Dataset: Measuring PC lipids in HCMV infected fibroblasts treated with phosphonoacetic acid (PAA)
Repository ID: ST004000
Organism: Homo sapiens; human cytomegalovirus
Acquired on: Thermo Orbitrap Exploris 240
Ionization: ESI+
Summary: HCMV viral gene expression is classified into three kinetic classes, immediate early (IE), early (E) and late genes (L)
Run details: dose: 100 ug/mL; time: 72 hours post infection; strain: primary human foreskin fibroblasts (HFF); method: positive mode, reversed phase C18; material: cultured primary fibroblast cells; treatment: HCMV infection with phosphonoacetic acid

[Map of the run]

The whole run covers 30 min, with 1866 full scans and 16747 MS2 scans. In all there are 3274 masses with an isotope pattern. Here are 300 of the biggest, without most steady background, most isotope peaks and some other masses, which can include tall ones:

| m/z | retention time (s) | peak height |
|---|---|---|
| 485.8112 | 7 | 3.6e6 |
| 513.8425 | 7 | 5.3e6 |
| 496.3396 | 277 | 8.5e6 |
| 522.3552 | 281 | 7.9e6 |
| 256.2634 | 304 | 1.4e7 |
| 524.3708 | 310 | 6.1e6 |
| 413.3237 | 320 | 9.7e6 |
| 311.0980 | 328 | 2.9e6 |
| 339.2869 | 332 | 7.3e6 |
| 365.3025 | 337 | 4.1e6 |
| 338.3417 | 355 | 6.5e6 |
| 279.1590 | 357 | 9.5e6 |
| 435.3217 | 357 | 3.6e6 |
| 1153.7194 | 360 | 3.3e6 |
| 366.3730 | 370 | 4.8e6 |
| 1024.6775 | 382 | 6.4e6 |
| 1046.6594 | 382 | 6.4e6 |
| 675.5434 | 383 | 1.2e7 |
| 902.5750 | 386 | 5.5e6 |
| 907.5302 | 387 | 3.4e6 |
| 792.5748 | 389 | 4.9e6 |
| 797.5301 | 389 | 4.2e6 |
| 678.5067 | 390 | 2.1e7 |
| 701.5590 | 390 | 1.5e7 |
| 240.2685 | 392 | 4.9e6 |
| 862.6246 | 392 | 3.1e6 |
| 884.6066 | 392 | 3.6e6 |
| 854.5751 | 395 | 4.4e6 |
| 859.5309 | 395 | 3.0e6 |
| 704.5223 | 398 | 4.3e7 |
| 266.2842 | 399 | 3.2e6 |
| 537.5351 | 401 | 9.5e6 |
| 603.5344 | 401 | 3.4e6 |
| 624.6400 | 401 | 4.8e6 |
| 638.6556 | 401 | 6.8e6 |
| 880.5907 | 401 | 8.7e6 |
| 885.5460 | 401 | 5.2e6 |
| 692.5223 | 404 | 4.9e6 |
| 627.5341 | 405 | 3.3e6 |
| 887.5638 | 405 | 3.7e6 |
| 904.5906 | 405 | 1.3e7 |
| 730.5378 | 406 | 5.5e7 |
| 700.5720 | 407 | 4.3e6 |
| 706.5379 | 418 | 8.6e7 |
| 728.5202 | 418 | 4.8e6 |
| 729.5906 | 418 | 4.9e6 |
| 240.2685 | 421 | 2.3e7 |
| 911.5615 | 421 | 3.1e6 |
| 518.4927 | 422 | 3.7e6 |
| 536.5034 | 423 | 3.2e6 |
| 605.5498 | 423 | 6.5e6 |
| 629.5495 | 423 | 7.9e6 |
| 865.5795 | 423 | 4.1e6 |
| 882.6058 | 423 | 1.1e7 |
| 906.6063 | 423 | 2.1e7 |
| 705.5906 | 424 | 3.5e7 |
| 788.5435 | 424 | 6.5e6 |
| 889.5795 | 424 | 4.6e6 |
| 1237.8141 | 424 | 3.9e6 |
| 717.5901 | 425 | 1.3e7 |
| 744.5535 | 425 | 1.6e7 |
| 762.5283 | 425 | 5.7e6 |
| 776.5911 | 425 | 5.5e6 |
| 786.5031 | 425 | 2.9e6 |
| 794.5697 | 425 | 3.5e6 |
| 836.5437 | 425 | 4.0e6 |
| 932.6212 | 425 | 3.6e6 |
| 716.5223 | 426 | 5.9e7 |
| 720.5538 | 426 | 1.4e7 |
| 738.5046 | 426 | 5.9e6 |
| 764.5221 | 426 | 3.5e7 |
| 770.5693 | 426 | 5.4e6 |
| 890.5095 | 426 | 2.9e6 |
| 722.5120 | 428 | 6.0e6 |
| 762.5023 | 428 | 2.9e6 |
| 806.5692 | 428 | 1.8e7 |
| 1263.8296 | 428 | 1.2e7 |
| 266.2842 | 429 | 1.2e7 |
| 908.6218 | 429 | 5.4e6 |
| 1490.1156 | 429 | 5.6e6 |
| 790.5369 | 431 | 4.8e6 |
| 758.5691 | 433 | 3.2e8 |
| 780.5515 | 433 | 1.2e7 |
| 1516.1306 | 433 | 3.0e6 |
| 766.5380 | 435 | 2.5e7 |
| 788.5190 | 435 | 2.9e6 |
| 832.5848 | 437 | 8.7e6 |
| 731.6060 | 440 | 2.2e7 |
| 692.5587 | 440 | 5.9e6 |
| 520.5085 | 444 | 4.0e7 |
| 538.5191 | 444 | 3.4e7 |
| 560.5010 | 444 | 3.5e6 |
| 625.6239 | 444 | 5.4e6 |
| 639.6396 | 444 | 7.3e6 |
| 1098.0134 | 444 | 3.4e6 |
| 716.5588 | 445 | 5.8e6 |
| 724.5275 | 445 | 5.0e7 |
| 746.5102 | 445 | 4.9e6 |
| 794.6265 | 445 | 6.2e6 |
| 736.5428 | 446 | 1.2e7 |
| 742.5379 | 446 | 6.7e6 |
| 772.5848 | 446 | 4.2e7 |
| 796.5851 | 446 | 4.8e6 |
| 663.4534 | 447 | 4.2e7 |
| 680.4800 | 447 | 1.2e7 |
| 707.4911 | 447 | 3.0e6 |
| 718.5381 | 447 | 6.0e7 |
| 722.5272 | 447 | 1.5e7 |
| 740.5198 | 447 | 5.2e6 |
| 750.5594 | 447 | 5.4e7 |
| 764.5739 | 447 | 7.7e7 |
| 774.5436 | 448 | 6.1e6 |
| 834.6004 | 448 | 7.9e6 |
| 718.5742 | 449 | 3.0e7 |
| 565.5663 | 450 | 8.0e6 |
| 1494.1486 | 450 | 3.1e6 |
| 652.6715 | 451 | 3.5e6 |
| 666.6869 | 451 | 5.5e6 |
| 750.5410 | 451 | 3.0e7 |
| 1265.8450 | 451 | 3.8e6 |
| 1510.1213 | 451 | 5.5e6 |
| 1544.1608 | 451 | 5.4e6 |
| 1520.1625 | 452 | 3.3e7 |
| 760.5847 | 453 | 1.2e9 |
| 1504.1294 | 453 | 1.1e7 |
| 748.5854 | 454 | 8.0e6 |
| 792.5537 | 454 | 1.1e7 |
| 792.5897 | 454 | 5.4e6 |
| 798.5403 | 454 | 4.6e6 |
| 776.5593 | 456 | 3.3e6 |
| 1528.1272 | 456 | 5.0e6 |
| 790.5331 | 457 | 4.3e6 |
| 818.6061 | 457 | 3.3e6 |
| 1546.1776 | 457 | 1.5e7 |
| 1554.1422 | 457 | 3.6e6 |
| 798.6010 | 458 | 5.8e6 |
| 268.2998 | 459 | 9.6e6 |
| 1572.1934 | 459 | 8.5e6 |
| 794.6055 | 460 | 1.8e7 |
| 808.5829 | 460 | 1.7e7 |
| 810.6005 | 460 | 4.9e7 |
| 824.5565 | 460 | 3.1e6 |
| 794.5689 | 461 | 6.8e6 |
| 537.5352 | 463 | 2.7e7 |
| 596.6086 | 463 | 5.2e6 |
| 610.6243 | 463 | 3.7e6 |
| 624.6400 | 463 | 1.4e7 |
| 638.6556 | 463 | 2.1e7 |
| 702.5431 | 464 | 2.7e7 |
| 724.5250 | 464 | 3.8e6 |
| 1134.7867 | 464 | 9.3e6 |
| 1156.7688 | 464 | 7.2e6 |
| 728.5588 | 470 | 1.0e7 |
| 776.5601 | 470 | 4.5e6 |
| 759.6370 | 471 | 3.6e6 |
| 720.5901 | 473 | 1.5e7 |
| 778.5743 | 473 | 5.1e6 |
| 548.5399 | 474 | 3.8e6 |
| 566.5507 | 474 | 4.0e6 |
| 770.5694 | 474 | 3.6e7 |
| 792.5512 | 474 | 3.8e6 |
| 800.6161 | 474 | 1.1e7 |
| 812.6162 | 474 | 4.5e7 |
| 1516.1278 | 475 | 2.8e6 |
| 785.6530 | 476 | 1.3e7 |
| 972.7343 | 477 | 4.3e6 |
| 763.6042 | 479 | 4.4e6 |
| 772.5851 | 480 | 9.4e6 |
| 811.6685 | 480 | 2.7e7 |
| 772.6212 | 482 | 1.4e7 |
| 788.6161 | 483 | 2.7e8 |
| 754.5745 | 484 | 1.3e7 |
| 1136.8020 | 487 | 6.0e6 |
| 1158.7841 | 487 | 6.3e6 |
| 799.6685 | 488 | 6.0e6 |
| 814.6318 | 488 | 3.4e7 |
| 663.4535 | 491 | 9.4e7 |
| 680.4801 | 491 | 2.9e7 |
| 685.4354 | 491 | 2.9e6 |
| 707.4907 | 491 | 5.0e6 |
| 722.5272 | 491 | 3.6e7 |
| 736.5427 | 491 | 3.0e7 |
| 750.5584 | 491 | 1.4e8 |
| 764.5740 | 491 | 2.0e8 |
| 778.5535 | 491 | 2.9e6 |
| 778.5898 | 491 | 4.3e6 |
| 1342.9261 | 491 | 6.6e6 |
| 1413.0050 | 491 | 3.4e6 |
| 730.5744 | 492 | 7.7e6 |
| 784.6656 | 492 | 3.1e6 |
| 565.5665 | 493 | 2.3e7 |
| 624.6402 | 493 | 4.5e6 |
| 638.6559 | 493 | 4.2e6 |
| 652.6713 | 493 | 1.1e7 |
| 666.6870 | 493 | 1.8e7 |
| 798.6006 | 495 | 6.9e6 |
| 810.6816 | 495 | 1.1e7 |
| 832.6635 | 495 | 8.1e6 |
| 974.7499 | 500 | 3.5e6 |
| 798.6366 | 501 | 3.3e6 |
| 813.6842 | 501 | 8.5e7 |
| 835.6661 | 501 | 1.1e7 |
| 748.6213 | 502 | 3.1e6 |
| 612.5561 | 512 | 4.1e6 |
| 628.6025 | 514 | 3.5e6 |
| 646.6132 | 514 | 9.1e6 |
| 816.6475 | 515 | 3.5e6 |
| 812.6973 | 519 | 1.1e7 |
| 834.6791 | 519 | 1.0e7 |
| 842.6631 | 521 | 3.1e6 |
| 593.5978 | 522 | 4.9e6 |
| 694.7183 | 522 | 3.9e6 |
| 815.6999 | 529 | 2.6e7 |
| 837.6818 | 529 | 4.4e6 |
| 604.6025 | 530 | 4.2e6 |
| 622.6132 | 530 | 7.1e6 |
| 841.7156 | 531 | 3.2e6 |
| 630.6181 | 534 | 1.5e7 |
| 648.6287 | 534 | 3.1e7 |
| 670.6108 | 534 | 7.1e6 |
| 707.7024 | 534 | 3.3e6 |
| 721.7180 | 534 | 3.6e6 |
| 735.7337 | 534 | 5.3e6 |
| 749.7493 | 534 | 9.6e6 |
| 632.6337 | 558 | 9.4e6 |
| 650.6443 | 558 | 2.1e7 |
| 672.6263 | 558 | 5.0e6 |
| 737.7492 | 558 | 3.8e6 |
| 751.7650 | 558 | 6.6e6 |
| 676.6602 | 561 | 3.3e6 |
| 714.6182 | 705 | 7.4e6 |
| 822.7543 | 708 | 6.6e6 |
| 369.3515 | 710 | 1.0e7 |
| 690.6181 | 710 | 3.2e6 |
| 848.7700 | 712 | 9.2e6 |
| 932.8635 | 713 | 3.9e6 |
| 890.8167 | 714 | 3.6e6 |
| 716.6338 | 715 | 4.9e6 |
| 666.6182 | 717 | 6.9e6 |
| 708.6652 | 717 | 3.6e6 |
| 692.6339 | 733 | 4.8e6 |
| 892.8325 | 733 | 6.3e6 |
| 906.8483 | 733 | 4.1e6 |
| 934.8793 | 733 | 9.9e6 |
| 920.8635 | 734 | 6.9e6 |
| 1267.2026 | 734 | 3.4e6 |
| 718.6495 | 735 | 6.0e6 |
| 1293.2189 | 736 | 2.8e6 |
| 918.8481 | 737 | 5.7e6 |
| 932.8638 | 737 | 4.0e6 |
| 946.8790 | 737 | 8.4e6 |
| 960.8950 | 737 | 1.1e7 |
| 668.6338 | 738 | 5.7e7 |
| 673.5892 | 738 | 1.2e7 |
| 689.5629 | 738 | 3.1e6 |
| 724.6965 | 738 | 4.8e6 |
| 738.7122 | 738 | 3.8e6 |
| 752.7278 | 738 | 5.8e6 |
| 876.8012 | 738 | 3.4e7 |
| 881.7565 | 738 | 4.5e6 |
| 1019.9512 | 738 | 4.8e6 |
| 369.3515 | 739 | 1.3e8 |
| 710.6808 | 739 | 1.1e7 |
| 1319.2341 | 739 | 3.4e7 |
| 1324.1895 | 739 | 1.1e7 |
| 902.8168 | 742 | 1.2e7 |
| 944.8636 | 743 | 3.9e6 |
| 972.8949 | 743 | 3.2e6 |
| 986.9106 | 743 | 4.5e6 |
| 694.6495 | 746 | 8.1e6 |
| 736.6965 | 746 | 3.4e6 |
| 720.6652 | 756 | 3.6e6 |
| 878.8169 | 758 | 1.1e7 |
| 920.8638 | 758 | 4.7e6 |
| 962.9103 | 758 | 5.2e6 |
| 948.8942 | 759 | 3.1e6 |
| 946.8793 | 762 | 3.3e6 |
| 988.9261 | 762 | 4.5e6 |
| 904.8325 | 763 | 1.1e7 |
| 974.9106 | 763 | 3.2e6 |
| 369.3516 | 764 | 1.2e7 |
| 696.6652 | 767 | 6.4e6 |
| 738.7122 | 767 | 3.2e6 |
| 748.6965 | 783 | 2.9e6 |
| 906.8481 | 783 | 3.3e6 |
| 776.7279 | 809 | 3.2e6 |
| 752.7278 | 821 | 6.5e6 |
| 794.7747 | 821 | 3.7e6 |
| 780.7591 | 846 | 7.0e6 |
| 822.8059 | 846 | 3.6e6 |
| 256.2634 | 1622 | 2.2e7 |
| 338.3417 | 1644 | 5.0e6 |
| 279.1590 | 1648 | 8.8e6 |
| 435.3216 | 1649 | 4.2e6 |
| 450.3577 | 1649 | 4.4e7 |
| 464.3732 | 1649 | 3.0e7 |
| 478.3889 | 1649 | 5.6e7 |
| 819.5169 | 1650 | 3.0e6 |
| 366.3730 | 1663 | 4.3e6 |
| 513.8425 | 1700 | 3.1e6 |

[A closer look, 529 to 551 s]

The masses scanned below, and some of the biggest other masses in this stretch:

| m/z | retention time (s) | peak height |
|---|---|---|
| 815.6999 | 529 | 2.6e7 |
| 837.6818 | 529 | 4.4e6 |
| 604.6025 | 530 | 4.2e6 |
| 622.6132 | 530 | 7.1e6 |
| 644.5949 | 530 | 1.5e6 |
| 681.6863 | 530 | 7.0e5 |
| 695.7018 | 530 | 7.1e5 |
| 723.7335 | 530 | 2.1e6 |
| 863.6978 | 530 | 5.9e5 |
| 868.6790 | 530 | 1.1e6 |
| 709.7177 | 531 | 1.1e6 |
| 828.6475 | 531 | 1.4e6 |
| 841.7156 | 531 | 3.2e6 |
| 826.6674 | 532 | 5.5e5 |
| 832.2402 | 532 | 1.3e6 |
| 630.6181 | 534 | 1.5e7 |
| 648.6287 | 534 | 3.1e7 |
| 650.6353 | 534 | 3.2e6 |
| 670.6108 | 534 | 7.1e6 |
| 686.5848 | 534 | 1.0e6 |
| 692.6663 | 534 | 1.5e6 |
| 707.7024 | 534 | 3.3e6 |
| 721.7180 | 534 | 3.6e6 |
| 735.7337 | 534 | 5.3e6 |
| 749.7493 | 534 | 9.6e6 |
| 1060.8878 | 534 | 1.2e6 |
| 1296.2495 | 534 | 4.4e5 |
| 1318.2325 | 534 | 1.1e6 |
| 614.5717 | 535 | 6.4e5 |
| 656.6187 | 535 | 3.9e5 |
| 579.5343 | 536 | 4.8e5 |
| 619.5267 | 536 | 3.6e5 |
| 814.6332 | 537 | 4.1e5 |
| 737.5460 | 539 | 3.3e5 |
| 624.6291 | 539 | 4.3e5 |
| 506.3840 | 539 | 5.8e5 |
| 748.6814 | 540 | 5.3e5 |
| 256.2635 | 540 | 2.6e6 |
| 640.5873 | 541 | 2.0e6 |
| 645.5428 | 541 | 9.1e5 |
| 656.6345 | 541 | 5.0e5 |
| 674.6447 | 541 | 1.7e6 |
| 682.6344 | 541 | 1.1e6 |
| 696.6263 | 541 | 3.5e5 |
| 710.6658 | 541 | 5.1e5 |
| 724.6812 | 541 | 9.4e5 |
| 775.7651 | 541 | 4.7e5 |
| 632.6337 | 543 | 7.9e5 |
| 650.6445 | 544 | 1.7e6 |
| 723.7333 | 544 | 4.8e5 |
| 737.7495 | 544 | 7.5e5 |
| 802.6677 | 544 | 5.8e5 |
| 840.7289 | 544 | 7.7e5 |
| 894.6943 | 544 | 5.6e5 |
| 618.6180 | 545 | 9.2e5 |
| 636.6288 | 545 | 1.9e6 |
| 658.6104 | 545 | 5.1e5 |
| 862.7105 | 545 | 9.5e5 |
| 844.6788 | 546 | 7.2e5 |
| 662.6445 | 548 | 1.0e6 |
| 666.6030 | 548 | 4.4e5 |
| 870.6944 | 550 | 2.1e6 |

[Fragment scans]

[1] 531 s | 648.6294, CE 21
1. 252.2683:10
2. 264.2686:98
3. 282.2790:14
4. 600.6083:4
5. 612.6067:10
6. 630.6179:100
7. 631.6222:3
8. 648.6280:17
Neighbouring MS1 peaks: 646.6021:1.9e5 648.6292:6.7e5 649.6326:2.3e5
Lipid: Cer 18:1;O2/24:1 (C42H81NO3, [M+H]+). Double-bond positions are not determined.
Peak assignments: 648.6280: precursor; 630.6179: C42H80NO2+ (loss of H2O); 612.6067: C42H78NO+ (loss of 2 H2O); 282.2790: C18H36NO+; 264.2686: C18H34N+; 252.2683: C17H34N+

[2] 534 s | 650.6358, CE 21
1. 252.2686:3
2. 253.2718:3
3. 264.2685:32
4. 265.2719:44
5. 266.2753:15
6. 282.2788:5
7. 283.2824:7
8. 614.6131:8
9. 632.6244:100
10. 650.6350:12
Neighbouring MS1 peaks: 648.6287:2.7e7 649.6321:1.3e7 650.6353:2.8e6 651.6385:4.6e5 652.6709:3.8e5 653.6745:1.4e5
Best ion formula, uncertain: C42H82NO3+. The selected precursor is its M+2 isotope peak.

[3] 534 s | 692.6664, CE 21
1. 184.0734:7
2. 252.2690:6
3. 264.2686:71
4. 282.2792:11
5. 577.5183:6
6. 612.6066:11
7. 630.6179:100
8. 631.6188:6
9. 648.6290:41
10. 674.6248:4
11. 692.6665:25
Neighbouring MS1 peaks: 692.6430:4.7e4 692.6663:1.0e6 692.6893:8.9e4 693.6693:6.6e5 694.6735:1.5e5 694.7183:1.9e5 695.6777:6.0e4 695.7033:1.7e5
Reads as inorganic or metal-containing ion. (p = 0.80)

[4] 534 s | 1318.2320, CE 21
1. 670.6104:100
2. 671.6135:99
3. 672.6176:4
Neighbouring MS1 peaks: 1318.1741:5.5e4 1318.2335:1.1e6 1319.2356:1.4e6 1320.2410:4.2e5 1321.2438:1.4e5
Comes out with scan 1, and together they fit one molecule, C42H81NO3, as [M+H]+ there and [2M+Na]+ here. The ion is then C84H162N2NaO6+.

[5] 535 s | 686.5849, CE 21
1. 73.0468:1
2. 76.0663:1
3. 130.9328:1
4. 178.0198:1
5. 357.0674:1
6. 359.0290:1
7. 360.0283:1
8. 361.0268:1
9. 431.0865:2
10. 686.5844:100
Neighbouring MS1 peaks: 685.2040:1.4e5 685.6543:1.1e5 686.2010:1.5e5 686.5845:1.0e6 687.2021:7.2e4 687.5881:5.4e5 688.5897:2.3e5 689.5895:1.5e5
Elutes with scan 1, and the two masses fit one molecule, C42H81NO3, as [M+H]+ there and [M+K]+ here. So this ion is probably C42H81KNO3+.

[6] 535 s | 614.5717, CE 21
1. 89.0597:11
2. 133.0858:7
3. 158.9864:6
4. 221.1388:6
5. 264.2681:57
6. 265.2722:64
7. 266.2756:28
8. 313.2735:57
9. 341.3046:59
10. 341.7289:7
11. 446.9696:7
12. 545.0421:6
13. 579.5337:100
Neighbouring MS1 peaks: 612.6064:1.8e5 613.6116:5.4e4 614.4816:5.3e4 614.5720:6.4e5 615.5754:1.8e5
The ion is C37H76NO5+. (p = 1.00). Likely class: Glycerolipids.
Peak assignments: 579.5337: C37H71O4+ (loss of H2O + NH3); 341.3046: C21H41O3+; 313.2735: C19H37O3+; 264.2681: C18H34N+

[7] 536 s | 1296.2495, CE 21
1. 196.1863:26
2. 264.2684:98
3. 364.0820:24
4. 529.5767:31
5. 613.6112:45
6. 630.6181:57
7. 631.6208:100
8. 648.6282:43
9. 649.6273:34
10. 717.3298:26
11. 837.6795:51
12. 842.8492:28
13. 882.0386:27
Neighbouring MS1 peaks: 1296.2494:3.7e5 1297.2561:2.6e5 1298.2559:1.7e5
Elutes with scan 1, and the two masses fit one molecule, C42H81NO3, as [M+H]+ there and [2M+H]+ here. The ion is then C84H163N2O6+.

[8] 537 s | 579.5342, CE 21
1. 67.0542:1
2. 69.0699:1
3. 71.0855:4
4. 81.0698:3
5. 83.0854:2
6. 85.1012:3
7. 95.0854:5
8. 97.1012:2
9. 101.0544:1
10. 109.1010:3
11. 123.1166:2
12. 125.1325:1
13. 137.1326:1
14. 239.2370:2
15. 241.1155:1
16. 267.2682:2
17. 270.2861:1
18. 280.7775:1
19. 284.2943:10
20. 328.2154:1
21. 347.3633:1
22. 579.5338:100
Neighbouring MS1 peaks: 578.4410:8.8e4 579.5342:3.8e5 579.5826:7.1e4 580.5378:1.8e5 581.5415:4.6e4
Appears at about the same time as scan 6, whose fragments include this mass, so it may be a piece formed before the scan. Without that clue: Best ion formula, uncertain: C37H71O4+. (p = 0.59).
Peak assignments: 579.5338: precursor; 267.2682: C18H35O+; 239.2370: C16H31O+; 137.1326: C10H17+; 125.1325: C9H17+; 123.1166: C9H15+; 109.1010: C8H13+; 97.1012: C7H13+; 95.0854: C7H11+; 85.1012: C6H13+; 83.0854: C6H11+; 81.0698: C6H9+; 71.0855: C5H11+; 69.0699: C5H9+; 67.0542: C5H7+

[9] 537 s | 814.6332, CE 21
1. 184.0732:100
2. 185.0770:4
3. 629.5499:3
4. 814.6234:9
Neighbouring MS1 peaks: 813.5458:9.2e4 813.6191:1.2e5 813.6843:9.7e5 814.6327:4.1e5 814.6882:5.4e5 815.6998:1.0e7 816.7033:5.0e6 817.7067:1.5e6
Likely formula C46H88NO8P ([M+H]+, ion C46H89NO8P+). (p = 1.00). Likely class: Glycerophospholipids.
Peak assignments: 814.6234: precursor; 184.0732: C5H15NO4P+

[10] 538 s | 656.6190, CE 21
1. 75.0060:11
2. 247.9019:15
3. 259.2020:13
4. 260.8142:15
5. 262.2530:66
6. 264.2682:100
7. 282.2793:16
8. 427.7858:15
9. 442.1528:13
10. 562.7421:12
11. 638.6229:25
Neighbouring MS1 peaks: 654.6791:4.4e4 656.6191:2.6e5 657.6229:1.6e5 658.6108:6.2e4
Candidate ion formulas, none certain: C40H82NO5+, score 0.53. Top candidate: [M+NH4]+ of C40H78O5. Under C40H82NO5+: fragments: 282.2793 C18H36NO+, 264.2682 C18H34N+, 262.2530 C18H32N+.

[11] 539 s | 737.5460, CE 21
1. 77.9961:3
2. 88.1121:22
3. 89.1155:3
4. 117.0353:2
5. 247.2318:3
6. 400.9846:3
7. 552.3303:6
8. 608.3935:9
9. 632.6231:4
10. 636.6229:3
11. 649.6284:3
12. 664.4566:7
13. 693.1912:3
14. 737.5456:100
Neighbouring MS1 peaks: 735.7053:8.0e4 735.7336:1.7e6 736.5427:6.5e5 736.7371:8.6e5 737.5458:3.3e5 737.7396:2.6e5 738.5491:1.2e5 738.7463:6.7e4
Candidate ion formulas, none certain: C45H73N2O6+, score 0.13.

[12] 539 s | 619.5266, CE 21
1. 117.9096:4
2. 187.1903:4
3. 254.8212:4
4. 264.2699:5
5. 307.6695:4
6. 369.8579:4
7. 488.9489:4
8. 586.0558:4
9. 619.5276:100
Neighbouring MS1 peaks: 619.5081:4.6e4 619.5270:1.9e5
The ion is C37H72NaO5+. Another ion of the same compound would help confirm this.

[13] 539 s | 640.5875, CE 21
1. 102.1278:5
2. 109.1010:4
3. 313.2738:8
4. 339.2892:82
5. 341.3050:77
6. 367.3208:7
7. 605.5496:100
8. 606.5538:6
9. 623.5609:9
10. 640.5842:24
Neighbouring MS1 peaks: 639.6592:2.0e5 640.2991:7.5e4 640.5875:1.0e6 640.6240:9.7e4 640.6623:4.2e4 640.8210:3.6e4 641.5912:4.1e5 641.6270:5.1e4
[M+NH4]+ of DG 18:0_18:1, C39H74O5 (rule-based lipid annotation). Double-bond positions are not determined.
Peak assignments: 640.5842: precursor; 623.5609: C39H75O5+ (loss of NH3); 605.5496: C39H73O4+ (loss of H2O + NH3); 367.3208: C23H43O3+; 341.3050: C21H41O3+; 339.2892: C21H39O3+; 313.2738: C19H37O3+; 102.1278: C6H16N+

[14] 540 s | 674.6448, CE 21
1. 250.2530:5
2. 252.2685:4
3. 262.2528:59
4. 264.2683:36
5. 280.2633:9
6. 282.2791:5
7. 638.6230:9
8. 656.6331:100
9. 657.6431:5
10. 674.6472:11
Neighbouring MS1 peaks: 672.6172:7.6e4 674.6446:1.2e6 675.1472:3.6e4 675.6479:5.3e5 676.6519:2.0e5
ceramide; Cer 44:3;O2; C44H83NO3; [M+H]+.
Peak assignments: 674.6472: precursor; 656.6331: C44H82NO2+ (loss of H2O); 638.6230: C44H80NO+ (loss of 2 H2O); 282.2791: C18H36NO+; 280.2633: C18H34NO+; 264.2683: C18H34N+; 262.2528: C18H32N+; 252.2685: C17H34N+; 250.2530: C17H32N+

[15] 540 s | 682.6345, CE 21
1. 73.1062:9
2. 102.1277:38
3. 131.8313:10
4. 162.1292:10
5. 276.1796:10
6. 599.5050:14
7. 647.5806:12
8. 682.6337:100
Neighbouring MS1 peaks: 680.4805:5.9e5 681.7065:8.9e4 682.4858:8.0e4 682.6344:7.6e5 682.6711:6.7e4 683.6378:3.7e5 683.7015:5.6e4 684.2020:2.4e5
Best ion formula, uncertain: C42H84NO5+. This scan alone may not settle the call.

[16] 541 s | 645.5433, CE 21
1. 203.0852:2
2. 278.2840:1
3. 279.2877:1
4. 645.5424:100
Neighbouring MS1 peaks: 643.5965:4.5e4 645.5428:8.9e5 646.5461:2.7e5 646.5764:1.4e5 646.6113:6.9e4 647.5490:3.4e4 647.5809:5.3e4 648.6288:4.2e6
Comes out with scan 13, and the two masses fit one molecule, C39H74O5, as [M+NH4]+ there and [M+Na]+ here. So this ion is probably C39H74NaO5+.

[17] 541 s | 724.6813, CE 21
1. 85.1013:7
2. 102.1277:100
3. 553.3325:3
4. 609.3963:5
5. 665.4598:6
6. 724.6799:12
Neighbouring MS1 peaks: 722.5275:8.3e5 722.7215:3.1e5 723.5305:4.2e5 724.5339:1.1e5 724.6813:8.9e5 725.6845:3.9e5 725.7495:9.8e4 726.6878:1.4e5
Best ion formula, uncertain: C45H90NO5+. (p = 0.70).
Peak assignments: 724.6799: precursor; 85.1013: C6H13+

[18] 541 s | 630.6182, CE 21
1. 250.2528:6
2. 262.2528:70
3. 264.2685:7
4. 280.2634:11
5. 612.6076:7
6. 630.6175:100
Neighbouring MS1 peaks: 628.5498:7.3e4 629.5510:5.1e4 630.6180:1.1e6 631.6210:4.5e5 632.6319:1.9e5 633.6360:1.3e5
Appears at about the same time as scan 1, and together they fit one molecule, C42H81NO3, as [M+H]+ there and [M+H-H2O]+ here. So this ion is probably C42H80NO2+.
Peak assignments: 630.6175: precursor; 612.6076: C42H78NO+ (loss of H2O); 280.2634: C18H34NO+; 264.2685: C18H34N+; 262.2528: C18H32N+; 250.2528: C17H32N+

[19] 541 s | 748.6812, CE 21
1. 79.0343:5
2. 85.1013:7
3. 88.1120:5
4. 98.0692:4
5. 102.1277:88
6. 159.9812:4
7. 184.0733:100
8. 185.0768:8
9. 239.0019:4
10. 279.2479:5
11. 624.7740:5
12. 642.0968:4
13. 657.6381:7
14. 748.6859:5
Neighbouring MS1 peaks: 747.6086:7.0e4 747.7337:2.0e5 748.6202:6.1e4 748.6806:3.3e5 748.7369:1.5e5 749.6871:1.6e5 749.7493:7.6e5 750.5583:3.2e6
No annotation.

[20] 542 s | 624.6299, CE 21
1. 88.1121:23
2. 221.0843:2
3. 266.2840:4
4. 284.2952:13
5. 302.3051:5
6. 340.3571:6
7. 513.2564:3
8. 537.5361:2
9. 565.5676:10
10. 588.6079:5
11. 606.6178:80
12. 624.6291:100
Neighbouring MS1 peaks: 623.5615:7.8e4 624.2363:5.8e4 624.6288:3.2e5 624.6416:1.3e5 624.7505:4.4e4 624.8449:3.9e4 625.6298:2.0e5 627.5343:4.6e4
[M+H]+ of C40H81NO3. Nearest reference: Cer 40:0;O2; the fit is partial. Belongs to ceramide.
Peak assignments: 624.6291: precursor; 606.6178: C40H80NO2+ (loss of H2O); 588.6079: C40H78NO+ (loss of 2 H2O); 340.3571: C22H46NO+; 302.3051: C18H40NO2+; 284.2952: C18H38NO+; 266.2840: C18H36N+

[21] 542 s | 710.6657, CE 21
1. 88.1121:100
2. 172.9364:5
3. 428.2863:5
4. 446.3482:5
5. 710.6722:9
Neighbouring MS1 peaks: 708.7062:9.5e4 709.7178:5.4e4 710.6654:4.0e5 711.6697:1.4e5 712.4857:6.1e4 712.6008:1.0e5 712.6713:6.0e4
Best ion formula, uncertain: C44H88NO5+. (p = 0.89).
Peak assignments: 710.6722: precursor; 88.1121: C5H14N+

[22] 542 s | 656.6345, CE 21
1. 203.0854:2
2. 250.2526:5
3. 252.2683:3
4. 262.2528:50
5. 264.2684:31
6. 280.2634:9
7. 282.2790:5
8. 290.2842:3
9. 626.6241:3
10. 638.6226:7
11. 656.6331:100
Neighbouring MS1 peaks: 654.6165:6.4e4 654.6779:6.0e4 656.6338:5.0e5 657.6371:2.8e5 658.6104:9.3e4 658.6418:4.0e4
Appears at about the same time as scan 14, and the two masses fit one molecule, C44H83NO3, as [M+H]+ there and [M+H-H2O]+ here. The ion is then C44H82NO2+.
Peak assignments: 656.6331: precursor; 638.6226: C44H80NO+ (loss of H2O); 626.6241: C43H80NO+ (loss of CH2O); 290.2842: C20H36N+; 282.2790: C18H36NO+; 280.2634: C18H34NO+; 264.2684: C18H34N+; 262.2528: C18H32N+; 252.2683: C17H34N+; 250.2526: C17H32N+

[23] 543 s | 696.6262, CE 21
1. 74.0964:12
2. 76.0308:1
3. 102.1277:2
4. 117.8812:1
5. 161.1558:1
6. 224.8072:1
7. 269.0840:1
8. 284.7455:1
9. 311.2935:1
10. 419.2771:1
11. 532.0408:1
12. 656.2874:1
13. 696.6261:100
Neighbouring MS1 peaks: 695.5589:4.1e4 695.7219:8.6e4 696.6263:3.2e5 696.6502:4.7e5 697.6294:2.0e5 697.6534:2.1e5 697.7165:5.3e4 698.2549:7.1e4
Appears at about the same time as scan 14, and together they fit one molecule, C44H83NO3, as [M+H]+ there and [M+Na]+ here. A weak lead: Cer 44:3;O2, C44H83NO3, [M+Na]+. Another ion of the same compound would help confirm this. (p = 0.51) The spectrum may be mixed.
Peak assignments: 696.6261: precursor; 311.2935: C20H39O2+; 102.1277: C6H16N+; 74.0964: C4H12N+

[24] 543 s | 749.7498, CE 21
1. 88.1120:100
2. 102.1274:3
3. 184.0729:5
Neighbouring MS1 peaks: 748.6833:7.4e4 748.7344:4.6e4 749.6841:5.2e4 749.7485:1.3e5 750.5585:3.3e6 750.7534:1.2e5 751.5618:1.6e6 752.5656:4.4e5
Candidate ion formulas, none certain: C48H97N2O3+, score 0.49.

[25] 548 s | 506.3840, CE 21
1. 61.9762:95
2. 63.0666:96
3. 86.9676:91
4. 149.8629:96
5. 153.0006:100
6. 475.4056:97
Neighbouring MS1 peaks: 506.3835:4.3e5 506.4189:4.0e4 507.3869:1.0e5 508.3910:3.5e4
Best ion formula, uncertain: C30H52NO5+. This scan alone may not settle the call. Much of the strong signal is not assigned to this ion.

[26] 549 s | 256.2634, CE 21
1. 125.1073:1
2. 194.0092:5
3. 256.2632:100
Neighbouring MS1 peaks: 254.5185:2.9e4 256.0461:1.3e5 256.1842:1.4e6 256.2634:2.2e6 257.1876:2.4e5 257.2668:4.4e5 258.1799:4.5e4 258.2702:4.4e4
The ion is C16H34NO+. Possibly formed in the source.

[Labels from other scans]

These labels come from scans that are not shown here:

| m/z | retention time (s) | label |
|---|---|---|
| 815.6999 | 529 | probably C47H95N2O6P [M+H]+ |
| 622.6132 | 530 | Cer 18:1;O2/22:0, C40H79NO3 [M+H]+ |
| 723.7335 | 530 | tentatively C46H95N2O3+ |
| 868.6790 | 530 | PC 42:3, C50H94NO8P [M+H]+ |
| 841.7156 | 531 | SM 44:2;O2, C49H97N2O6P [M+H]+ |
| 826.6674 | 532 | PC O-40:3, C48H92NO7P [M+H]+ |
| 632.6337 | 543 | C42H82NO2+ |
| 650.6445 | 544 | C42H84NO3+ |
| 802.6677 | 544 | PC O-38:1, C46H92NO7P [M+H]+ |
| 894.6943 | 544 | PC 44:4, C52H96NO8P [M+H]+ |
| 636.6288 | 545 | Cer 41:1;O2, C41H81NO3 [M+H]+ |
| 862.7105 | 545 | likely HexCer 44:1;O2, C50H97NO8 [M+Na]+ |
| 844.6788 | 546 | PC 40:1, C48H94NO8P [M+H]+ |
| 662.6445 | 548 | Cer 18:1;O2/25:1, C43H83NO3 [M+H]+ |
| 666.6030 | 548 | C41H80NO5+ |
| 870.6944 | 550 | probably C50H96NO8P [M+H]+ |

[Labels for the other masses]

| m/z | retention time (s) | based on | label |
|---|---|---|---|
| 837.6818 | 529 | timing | probably [M+Na]+ of the molecule that gives 815.6999 (C47H95N2O6P) |
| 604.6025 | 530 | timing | probably [M+H-H2O]+ of the molecule that gives 622.6132 (Cer 18:1;O2/22:0) |
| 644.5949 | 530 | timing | probably [M+Na]+ of the molecule that gives 622.6132 (Cer 18:1;O2/22:0) |
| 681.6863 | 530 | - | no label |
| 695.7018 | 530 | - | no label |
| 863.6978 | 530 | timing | probably [M+Na]+ of the molecule that gives 841.7156 (SM 44:2;O2) |
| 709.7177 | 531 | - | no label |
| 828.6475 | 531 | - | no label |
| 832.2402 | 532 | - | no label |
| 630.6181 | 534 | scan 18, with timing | probably [M+H-H2O]+ of the molecule that gives 648.6287 (Cer 18:1;O2/24:1) |
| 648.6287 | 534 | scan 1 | Cer 18:1;O2/24:1, C42H81NO3 [M+H]+ |
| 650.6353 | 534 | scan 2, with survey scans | probably an isotope peak of 648.6287 |
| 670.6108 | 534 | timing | probably [M+Na]+ of the molecule that gives 648.6287 (Cer 18:1;O2/24:1) |
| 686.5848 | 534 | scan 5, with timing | probably [M+K]+ of the molecule that gives 648.6287 (Cer 18:1;O2/24:1) |
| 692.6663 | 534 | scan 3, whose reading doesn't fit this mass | no label |
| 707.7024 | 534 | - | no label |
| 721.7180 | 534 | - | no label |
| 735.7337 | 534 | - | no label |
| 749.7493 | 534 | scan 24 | no label |
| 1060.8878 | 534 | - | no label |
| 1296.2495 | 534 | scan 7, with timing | probably [2M+H]+ of the molecule that gives 648.6287 (Cer 18:1;O2/24:1) |
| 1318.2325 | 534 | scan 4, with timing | probably [2M+Na]+ of the molecule that gives 648.6287 (Cer 18:1;O2/24:1) |
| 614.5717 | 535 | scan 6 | C37H76NO5+ |
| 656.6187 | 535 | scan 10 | no label |
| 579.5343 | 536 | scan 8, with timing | C37H71O4+, probably an in-source fragment of the molecule that gives 614.5717 (C37H76NO5+) |
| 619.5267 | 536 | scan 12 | probably C37H72NaO5+ |
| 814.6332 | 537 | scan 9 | probably C46H88NO8P [M+H]+ |
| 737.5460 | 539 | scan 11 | no label |
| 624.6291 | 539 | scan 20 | tentatively Cer 40:0;O2 or an isomer, C40H81NO3 [M+H]+ |
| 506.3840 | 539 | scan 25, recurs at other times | tentatively C30H52NO5+ (the spectrum may be mixed) (perhaps background, or a peak's tail) |
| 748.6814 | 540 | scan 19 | no label |
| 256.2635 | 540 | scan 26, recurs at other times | probably C16H34NO+ (perhaps background, or a peak's tail) |
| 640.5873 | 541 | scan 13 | DG 18:0_18:1, C39H74O5 [M+NH4]+ |
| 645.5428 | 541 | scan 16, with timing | probably [M+Na]+ of the molecule that gives 640.5873 (DG 18:0_18:1) |
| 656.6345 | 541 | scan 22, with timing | probably [M+H-H2O]+ of the molecule that gives 674.6447 (Cer 44:3;O2) |
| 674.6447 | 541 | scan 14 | Cer 44:3;O2, C44H83NO3 [M+H]+ |
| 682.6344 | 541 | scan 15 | tentatively C42H84NO5+ |
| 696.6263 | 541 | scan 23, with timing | probably [M+Na]+ of the molecule that gives 674.6447 (Cer 44:3;O2) |
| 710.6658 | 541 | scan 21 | tentatively C44H88NO5+ |
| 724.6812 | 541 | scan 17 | tentatively C45H90NO5+ |
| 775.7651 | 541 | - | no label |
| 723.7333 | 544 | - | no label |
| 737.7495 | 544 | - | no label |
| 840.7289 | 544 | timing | probably [M+H]+ of the molecule that gives 862.7105 (likely HexCer 44:1;O2) |
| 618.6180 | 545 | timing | probably [M+H-H2O]+ of the molecule that gives 636.6288 (Cer 41:1;O2) |
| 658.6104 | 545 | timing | probably [M+Na]+ of the molecule that gives 636.6288 (Cer 41:1;O2) |

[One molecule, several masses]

- At 529 s, 2 masses probably come from one molecule, C47H95N2O6P: 815.6999 [M+H]+ and 837.6818 [M+Na]+.
- At 530 s, 3 masses probably come from one molecule, Cer 18:1;O2/22:0 (C40H79NO3): 622.6132 [M+H]+, 644.5949 [M+Na]+ and 604.6025 [M+H-H2O]+.
- At 531 s, 2 masses probably come from one molecule, SM 44:2;O2 (C49H97N2O6P): 841.7156 [M+H]+ and 863.6978 [M+Na]+.
- At 534 s, 6 masses probably come from one molecule, Cer 18:1;O2/24:1 (C42H81NO3): 648.6287 [M+H]+, 670.6108 [M+Na]+, 686.5848 [M+K]+, 630.6181 [M+H-H2O]+, 1296.2495 [2M+H]+ and 1318.2325 [2M+Na]+.
- At 541 s, 2 masses probably come from one molecule, DG 18:0_18:1 (C39H74O5): 640.5873 [M+NH4]+ and 645.5428 [M+Na]+.
- At 541 s, 3 masses probably come from one molecule, Cer 44:3;O2 (C44H83NO3): 674.6447 [M+H]+, 696.6263 [M+Na]+ and 656.6345 [M+H-H2O]+.
- At 545 s, 3 masses probably come from one molecule, Cer 41:1;O2 (C41H81NO3): 636.6288 [M+H]+, 658.6104 [M+Na]+ and 618.6180 [M+H-H2O]+.
- At 545 s, 2 masses probably come from one molecule, likely HexCer 44:1;O2 (C50H97NO8): 862.7105 [M+Na]+ and 840.7289 [M+H]+.